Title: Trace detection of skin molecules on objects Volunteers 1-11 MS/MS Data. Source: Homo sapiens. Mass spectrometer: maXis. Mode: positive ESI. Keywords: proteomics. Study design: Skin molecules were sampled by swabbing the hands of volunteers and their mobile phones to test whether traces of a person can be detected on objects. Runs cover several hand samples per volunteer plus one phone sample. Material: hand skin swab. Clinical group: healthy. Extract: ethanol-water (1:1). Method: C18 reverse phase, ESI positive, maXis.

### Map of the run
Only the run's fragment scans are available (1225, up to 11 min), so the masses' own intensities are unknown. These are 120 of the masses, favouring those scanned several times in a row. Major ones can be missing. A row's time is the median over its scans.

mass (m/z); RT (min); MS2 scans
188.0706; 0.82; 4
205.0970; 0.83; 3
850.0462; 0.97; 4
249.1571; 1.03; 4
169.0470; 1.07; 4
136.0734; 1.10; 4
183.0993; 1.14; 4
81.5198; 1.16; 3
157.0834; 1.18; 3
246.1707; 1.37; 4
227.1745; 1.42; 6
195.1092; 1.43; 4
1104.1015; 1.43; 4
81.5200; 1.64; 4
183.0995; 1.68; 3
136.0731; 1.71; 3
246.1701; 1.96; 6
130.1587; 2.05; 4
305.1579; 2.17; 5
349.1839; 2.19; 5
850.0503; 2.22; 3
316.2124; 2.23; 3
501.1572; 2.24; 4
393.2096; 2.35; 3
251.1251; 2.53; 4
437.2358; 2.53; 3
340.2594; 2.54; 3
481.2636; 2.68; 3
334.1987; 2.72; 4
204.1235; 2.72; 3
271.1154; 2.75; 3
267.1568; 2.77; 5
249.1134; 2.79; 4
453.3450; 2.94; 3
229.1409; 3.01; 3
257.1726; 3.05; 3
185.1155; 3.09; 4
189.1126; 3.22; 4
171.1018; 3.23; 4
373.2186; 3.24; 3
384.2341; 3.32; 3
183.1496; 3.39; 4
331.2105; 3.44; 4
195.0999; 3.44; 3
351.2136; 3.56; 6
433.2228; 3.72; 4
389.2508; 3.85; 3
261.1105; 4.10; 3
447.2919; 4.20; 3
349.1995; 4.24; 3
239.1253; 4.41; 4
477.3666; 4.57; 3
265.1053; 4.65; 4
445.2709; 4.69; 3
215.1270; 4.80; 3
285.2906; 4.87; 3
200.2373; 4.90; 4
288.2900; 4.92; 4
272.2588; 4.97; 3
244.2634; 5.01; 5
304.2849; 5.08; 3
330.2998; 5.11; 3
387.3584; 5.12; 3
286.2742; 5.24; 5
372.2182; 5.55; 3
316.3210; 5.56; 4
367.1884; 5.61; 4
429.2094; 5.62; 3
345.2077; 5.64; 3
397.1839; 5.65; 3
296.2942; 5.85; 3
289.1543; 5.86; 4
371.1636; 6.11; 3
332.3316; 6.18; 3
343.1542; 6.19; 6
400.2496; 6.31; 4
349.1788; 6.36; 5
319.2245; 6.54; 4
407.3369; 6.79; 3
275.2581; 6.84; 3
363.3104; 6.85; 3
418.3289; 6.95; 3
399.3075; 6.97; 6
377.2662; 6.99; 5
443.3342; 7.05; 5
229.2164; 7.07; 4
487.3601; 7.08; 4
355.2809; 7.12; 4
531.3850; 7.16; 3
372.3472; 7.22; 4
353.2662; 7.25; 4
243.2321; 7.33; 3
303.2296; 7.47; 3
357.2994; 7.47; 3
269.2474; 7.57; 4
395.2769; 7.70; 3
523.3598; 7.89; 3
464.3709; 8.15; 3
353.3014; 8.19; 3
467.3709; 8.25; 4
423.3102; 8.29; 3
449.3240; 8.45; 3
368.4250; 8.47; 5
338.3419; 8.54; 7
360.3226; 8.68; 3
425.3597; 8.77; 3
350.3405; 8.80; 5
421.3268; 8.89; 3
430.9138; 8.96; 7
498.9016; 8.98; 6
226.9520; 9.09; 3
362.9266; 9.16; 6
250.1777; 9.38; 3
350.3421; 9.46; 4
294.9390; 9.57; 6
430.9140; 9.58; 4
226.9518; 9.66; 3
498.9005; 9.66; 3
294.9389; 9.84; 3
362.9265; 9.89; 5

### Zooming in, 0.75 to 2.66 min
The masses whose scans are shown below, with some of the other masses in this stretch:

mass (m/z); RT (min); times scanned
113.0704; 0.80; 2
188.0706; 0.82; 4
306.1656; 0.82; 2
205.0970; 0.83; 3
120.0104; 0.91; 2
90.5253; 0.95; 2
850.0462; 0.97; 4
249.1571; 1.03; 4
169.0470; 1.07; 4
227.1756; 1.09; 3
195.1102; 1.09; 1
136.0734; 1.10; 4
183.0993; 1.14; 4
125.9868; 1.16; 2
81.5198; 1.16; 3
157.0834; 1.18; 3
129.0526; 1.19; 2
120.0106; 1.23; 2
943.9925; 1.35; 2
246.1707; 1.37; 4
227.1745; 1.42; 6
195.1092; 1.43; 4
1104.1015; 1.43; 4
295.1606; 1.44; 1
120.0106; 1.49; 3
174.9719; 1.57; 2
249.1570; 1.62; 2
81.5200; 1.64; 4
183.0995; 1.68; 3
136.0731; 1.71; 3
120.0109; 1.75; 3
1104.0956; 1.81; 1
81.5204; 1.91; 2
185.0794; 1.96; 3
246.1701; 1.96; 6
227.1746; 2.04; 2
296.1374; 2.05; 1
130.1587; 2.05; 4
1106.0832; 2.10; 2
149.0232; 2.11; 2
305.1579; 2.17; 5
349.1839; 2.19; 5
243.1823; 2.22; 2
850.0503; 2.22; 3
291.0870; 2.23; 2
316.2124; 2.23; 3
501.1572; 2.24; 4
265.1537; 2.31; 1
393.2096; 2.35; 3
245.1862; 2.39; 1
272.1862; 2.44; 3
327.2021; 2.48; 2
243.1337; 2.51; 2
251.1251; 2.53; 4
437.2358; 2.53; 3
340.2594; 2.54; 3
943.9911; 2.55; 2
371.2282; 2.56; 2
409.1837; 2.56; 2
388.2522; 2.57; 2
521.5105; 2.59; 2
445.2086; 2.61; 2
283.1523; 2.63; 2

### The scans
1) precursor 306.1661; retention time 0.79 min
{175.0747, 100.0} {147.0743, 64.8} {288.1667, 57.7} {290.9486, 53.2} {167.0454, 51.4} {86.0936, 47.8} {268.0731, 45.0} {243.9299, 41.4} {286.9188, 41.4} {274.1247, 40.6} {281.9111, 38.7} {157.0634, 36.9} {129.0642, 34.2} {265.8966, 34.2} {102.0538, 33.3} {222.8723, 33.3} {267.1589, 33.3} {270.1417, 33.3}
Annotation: Precursor loses 2 H2O to 270.1417. Small ions: 102.0538 C4H8NO2+.

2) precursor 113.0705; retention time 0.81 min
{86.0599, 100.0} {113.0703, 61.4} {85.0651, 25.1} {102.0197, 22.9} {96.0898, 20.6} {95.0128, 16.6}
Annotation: Small ions: 86.0599 C4H8NO+, 85.0651 C5H9O+.

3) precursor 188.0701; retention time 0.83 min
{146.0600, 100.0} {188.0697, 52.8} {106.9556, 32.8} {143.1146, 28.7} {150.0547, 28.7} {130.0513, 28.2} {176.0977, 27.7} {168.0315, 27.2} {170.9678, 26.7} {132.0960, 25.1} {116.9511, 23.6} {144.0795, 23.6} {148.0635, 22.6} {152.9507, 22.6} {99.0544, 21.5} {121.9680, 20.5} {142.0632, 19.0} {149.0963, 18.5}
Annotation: Precursor loses CO2 to 144.0795, CH2O2 to 142.0632.

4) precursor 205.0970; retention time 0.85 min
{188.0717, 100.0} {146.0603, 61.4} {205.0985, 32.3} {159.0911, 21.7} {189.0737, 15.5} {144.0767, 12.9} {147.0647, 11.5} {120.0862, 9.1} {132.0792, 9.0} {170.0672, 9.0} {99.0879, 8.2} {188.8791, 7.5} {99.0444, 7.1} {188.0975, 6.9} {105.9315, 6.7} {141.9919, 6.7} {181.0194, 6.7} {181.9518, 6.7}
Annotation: Likely Tryptophan, NC(Cc1c[nH]c2ccccc12)C(=O)O (C11H12N2O2, [M+H]+).
Fragment ions: 99.0444: C5H7O2+; 146.0603: C9H8NO+ (C2H5NO lost); 159.0911: C10H11N2+ tryptophan immonium; 188.0717: C11H10NO2+ (NH3 lost); 205.0985: precursor
Candidates for C11H12N2O2 [M+H]+, with the chance of each: Tryptophan, NC(Cc1c[nH]c2ccccc12)C(=O)O: 0.87; none of these: 0.13

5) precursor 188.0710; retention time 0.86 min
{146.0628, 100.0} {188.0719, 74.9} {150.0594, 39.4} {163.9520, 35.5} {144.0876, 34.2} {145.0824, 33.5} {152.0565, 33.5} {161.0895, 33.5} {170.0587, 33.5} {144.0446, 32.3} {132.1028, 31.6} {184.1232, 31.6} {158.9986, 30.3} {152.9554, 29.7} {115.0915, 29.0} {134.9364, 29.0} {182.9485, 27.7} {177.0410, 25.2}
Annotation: Elutes with scan 4, and the two masses fit one molecule, C11H12N2O2, as [M+H]+ there and [M+H-NH3]+ here. The ion is then C11H10NO2+.

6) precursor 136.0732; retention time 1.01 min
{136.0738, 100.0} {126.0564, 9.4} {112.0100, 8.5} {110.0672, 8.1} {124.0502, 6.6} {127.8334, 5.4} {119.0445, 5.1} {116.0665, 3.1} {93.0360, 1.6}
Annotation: Precursor loses NH3 to 119.0445, HF to 116.0665.

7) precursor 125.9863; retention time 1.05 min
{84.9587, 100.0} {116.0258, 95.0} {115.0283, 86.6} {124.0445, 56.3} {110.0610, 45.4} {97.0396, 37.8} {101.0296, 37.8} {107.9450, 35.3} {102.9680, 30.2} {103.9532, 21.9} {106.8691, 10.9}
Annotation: Unassigned.

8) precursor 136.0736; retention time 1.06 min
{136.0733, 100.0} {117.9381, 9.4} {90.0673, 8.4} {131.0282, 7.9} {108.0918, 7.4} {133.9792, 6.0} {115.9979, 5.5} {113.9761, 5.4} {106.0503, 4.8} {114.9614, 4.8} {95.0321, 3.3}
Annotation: Tentative composition C6H11NNaO+. This ion alone may not settle the call.

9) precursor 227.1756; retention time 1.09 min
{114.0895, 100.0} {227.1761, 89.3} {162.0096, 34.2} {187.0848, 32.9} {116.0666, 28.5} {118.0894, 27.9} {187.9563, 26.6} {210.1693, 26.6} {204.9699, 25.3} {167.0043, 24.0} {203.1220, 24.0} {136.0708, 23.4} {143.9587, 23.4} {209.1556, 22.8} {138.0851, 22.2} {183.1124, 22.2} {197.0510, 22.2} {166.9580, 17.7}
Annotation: Tentative composition C12H23N2O2+. This scan alone may not settle the call. Some main peaks are unassigned, so the spectrum may be mixed.

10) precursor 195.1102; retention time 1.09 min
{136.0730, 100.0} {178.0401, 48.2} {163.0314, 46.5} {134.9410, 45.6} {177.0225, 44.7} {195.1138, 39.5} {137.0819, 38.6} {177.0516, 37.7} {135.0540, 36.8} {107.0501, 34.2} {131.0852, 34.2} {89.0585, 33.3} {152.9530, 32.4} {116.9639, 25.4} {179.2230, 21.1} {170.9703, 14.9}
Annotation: Unassigned.

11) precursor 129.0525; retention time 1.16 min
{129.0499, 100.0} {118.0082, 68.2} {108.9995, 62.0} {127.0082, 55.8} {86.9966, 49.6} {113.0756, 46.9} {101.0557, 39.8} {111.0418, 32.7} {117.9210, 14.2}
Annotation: Precursor loses H2O to 111.0418, CO to 101.0557.

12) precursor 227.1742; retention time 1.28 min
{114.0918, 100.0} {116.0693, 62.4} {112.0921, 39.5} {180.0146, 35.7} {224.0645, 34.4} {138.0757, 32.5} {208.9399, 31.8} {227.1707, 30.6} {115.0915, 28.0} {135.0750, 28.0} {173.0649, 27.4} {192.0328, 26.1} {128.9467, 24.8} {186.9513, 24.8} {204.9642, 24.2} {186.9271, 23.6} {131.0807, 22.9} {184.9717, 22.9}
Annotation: Possibly a dimer of the ion at 114.0918. Small ions: 131.0807 C5H11N2O2+, 114.0918 C6H12NO+.

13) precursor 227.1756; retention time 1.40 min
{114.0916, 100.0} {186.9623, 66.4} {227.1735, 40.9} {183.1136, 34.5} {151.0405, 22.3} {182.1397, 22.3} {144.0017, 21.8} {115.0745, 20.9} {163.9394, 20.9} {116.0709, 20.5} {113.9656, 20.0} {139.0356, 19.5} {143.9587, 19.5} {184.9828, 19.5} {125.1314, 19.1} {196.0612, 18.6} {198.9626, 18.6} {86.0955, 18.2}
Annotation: Tentative composition C12H23N2O2+. This scan alone may not settle the call. Some main peaks are unassigned, so the spectrum may be mixed.

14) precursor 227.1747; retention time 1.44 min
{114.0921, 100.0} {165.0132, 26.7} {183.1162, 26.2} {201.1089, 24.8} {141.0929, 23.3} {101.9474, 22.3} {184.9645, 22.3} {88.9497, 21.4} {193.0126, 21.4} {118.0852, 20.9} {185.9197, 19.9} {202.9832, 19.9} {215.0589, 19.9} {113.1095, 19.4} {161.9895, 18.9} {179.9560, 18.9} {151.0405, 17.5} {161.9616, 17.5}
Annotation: Possibly a dimer of the ion at 114.0921. Small ions: 118.0852 C5H12NO2+, 114.0921 C6H12NO+.

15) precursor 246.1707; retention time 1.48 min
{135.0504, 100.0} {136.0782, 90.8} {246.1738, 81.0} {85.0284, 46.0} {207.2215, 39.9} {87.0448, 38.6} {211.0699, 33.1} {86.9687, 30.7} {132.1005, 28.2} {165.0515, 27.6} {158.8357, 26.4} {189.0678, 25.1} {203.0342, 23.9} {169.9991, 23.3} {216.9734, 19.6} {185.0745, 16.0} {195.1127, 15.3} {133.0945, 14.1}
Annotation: Small ions: 87.0448 C4H7O2+, 85.0284 C4H5O2+.

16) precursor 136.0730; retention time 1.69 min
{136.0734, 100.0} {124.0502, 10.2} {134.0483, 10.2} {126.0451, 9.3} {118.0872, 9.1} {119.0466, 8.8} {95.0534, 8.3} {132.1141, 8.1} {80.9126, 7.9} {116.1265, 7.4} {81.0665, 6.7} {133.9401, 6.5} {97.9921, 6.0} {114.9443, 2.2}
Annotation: No annotation.

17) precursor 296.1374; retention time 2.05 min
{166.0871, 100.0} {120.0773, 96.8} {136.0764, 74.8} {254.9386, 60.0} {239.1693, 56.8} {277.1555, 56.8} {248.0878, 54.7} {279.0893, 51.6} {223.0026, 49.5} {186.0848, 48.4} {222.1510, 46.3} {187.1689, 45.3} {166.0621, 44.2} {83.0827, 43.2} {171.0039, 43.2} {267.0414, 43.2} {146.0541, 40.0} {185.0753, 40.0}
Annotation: Small ions: 166.0871 C9H12NO2+, 136.0764 C8H10NO+. Possible markers: 136.0764 (tyrosine immonium).

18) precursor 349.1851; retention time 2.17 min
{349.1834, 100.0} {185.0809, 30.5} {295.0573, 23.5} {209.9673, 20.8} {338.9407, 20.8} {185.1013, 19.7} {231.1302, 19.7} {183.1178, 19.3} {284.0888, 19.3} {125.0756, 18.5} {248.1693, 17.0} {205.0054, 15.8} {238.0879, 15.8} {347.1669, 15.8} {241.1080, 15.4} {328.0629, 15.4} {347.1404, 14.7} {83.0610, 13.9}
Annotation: Tentative composition C14H30NaO8+. This ion alone may not settle the call. Some main peaks are unassigned, so the spectrum may be mixed.

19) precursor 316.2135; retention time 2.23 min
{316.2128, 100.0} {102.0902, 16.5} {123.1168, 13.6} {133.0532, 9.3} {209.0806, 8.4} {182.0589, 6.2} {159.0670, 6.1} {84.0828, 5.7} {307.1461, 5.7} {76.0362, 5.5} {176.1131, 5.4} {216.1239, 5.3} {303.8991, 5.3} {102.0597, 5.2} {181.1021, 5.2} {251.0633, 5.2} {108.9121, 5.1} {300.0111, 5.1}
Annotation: Tentative composition C16H30NO5+.

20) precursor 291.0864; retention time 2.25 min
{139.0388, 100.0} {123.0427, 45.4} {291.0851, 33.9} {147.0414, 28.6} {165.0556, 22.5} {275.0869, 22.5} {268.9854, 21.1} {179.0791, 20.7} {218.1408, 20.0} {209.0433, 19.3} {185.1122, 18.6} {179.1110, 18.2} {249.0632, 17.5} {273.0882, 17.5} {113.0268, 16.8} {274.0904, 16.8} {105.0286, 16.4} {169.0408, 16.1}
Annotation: Tentative composition C13H16NaO6+.

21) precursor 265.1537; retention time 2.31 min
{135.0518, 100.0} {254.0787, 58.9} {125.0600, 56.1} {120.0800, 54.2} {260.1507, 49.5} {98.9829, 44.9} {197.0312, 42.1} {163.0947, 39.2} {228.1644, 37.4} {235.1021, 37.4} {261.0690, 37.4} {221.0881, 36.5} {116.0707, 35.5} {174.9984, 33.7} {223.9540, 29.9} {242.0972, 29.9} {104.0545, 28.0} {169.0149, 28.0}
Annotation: Small ions: 125.0600 C7H9O2+, 116.0707 C5H10NO2+.

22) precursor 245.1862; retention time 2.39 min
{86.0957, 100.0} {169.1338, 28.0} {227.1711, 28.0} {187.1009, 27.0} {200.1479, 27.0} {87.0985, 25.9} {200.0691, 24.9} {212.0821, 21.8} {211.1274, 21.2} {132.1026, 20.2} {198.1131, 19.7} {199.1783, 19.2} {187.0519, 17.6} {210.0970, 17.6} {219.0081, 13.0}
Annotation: Precursor loses CH2O2 to 199.1783. Small ions: 132.1026 C6H14NO2+, 86.0957 C5H12N+. Possible markers: 86.0957 (leucine or isoleucine immonium). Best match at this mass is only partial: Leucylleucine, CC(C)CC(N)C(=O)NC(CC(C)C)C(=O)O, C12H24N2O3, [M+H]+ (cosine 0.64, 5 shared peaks).

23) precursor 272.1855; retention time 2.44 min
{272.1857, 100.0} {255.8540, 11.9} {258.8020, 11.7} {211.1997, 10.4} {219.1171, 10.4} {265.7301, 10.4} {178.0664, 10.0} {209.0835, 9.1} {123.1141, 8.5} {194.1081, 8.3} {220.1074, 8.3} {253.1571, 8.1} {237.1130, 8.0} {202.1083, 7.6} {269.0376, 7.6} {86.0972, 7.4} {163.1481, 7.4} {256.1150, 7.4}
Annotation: Small ions: 163.1481 C12H19+, 86.0972 C5H12N+. Possible markers: 86.0972 (leucine or isoleucine immonium).

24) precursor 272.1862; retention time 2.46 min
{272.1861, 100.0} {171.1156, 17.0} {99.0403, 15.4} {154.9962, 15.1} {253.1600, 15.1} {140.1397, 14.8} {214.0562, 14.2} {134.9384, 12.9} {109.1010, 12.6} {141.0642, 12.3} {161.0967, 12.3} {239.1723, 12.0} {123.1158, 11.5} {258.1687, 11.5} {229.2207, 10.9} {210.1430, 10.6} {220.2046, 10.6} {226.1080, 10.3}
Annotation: Small ions: 109.1010 C8H13+.

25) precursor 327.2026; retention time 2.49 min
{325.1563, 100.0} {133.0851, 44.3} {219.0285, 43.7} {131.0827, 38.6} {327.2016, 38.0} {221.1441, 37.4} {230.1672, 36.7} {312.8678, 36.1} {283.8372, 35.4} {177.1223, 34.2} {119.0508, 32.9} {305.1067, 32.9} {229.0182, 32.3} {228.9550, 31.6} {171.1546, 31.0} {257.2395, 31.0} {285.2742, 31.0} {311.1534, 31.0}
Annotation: Tentative composition C14H31O8+. This scan alone may not settle the call. Some main peaks are unassigned, so the spectrum may be mixed.

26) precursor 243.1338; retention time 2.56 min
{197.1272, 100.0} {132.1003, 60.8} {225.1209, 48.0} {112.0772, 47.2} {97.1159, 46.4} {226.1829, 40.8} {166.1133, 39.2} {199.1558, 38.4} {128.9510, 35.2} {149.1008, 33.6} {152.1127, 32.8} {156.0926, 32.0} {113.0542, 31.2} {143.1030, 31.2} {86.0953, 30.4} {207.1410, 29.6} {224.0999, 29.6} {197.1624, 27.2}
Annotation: Precursor loses H2O to 225.1209, CH2O2 to 197.1272. Small ions: 86.0953 C5H12N+. Possible markers: 86.0953 (leucine or isoleucine immonium).

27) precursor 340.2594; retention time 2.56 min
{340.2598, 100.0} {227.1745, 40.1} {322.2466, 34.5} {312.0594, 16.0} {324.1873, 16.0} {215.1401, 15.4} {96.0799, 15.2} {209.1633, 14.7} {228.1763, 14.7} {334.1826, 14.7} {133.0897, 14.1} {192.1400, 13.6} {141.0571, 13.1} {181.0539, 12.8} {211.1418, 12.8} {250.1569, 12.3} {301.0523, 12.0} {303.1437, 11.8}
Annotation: Precursor loses H2O to 322.2466.

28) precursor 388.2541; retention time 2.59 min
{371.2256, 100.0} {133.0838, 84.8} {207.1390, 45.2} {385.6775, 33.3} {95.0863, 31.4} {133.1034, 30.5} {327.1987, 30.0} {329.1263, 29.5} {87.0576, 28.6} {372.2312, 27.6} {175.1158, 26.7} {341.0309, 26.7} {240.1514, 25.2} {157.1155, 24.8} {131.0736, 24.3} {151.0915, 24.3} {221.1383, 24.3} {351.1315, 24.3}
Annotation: Precursor loses NH3 to 371.2256. Small ions: 95.0863 C7H11+.

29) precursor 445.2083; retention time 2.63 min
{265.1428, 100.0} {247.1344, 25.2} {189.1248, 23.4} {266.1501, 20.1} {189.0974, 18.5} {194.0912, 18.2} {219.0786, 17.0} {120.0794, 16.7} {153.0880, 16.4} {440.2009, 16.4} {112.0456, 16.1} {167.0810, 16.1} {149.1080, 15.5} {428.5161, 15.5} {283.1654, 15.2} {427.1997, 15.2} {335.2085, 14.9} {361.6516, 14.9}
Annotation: Precursor loses C6H12O6 to 265.1428.

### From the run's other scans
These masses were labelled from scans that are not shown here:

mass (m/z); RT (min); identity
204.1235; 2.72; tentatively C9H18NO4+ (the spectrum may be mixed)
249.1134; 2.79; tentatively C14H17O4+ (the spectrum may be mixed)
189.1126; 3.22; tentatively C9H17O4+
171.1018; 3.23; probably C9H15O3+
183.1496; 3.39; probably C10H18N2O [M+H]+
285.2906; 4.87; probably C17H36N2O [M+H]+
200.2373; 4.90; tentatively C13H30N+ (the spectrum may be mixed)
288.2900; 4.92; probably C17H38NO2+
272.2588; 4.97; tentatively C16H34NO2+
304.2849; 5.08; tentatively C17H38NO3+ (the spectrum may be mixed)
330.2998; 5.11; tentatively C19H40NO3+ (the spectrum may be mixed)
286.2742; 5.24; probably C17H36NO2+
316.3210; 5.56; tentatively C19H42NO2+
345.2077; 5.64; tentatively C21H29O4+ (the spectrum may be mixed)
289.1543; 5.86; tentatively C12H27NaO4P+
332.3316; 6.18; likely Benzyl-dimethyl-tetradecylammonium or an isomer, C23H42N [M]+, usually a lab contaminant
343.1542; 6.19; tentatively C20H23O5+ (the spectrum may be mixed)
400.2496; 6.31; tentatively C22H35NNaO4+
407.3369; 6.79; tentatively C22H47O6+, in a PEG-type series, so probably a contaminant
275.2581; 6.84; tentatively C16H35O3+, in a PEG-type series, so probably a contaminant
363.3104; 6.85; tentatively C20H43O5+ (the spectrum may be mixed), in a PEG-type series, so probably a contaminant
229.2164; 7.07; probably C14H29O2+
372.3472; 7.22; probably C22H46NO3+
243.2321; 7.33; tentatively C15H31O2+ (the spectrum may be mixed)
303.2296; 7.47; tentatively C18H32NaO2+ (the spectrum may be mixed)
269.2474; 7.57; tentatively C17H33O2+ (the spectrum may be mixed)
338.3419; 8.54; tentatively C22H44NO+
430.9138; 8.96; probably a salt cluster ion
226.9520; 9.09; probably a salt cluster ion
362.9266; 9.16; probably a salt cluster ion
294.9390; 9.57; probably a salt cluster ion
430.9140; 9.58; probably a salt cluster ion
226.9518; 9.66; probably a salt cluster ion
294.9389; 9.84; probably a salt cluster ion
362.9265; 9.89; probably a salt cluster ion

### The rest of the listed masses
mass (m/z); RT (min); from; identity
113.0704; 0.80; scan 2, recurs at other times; unlabelled (perhaps background, or a peak's tail)
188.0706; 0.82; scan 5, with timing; probably [M+H-NH3]+ of the molecule that gives 205.0970 (likely Tryptophan)
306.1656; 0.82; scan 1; unlabelled
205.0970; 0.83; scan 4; likely Tryptophan, C11H12N2O2 [M+H]+
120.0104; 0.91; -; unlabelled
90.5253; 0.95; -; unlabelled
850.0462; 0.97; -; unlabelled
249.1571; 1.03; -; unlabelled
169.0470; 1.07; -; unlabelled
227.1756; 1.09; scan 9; tentatively C12H23N2O2+ (the spectrum may be mixed)
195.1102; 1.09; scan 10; unlabelled
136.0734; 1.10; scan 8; tentatively C6H11NNaO+
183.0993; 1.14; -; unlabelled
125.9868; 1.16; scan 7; unlabelled
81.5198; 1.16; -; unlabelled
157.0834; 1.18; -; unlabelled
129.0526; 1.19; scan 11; unlabelled
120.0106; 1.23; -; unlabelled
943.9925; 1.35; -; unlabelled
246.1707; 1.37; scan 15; unlabelled
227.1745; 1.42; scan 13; tentatively C12H23N2O2+ (the spectrum may be mixed)
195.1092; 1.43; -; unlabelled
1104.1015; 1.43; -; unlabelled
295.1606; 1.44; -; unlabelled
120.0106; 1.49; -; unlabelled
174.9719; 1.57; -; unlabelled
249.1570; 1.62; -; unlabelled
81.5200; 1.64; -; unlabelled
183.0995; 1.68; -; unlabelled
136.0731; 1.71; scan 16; unlabelled
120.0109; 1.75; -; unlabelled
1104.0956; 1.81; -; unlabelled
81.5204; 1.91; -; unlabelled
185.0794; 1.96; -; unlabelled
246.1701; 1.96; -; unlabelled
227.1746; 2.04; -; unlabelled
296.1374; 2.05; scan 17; unlabelled
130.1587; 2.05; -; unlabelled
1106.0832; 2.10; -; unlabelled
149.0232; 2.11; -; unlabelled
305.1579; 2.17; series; probably a PEG-type polymer or detergent, one of a series with steps of C2H4O
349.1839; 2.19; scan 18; tentatively C14H30NaO8+ (the spectrum may be mixed), in a PEG-type series, so probably a contaminant
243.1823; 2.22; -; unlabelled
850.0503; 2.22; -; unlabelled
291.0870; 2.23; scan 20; tentatively C13H16NaO6+
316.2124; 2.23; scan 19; tentatively C16H30NO5+
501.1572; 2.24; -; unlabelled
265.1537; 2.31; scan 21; unlabelled
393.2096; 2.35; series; probably a PEG-type polymer or detergent, one of a series with steps of C2H4O
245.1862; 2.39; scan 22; unlabelled
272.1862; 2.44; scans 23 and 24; unlabelled
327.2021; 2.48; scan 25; tentatively C14H31O8+ (the spectrum may be mixed)
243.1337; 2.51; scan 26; unlabelled
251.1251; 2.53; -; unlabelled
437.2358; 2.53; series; probably a PEG-type polymer or detergent, one of a series with steps of C2H4O
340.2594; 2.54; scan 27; unlabelled
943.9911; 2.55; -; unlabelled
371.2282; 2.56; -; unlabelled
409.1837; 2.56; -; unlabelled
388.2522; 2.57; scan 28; unlabelled
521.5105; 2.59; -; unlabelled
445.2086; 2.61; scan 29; unlabelled
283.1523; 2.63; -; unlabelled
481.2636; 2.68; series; probably a PEG-type polymer or detergent, one of a series with steps of C2H4O
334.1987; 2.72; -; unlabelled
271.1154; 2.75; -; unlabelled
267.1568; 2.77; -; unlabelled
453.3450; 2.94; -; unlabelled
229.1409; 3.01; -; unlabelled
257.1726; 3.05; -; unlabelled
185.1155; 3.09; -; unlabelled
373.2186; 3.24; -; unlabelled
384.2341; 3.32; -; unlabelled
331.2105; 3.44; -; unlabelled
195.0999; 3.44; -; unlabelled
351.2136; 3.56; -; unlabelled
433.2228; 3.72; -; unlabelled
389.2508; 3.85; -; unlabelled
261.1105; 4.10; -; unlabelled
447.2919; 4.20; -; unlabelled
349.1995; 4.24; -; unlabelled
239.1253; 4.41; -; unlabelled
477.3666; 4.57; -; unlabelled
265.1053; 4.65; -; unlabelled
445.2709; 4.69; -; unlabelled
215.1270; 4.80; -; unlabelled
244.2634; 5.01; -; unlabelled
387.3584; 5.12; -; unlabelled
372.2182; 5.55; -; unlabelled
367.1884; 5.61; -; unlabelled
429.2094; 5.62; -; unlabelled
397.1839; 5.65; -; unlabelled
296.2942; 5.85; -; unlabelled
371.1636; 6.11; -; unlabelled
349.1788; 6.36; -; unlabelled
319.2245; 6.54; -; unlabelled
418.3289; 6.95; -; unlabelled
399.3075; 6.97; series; probably a PEG-type polymer or detergent, one of a series with steps of C2H4O
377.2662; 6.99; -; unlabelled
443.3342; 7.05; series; probably a PEG-type polymer or detergent, one of a series with steps of C2H4O
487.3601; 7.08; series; probably a PEG-type polymer or detergent, one of a series with steps of C2H4O
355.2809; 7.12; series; probably a PEG-type polymer or detergent, one of a series with steps of C2H4O
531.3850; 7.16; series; probably a PEG-type polymer or detergent, one of a series with steps of C2H4O
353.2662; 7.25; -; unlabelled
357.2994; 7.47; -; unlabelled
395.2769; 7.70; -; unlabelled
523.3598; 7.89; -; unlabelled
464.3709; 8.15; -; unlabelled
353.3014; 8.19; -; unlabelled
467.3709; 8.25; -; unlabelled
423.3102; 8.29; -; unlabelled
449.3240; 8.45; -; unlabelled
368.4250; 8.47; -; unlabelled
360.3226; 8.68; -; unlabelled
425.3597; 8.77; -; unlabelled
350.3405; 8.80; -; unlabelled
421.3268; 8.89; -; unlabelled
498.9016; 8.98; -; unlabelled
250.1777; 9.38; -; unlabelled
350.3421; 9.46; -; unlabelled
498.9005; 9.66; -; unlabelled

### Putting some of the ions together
- At 0.83 min, 2 masses probably come from one molecule, likely Tryptophan (C11H12N2O2): 205.0970 [M+H]+ and 188.0706 [M+H-NH3]+.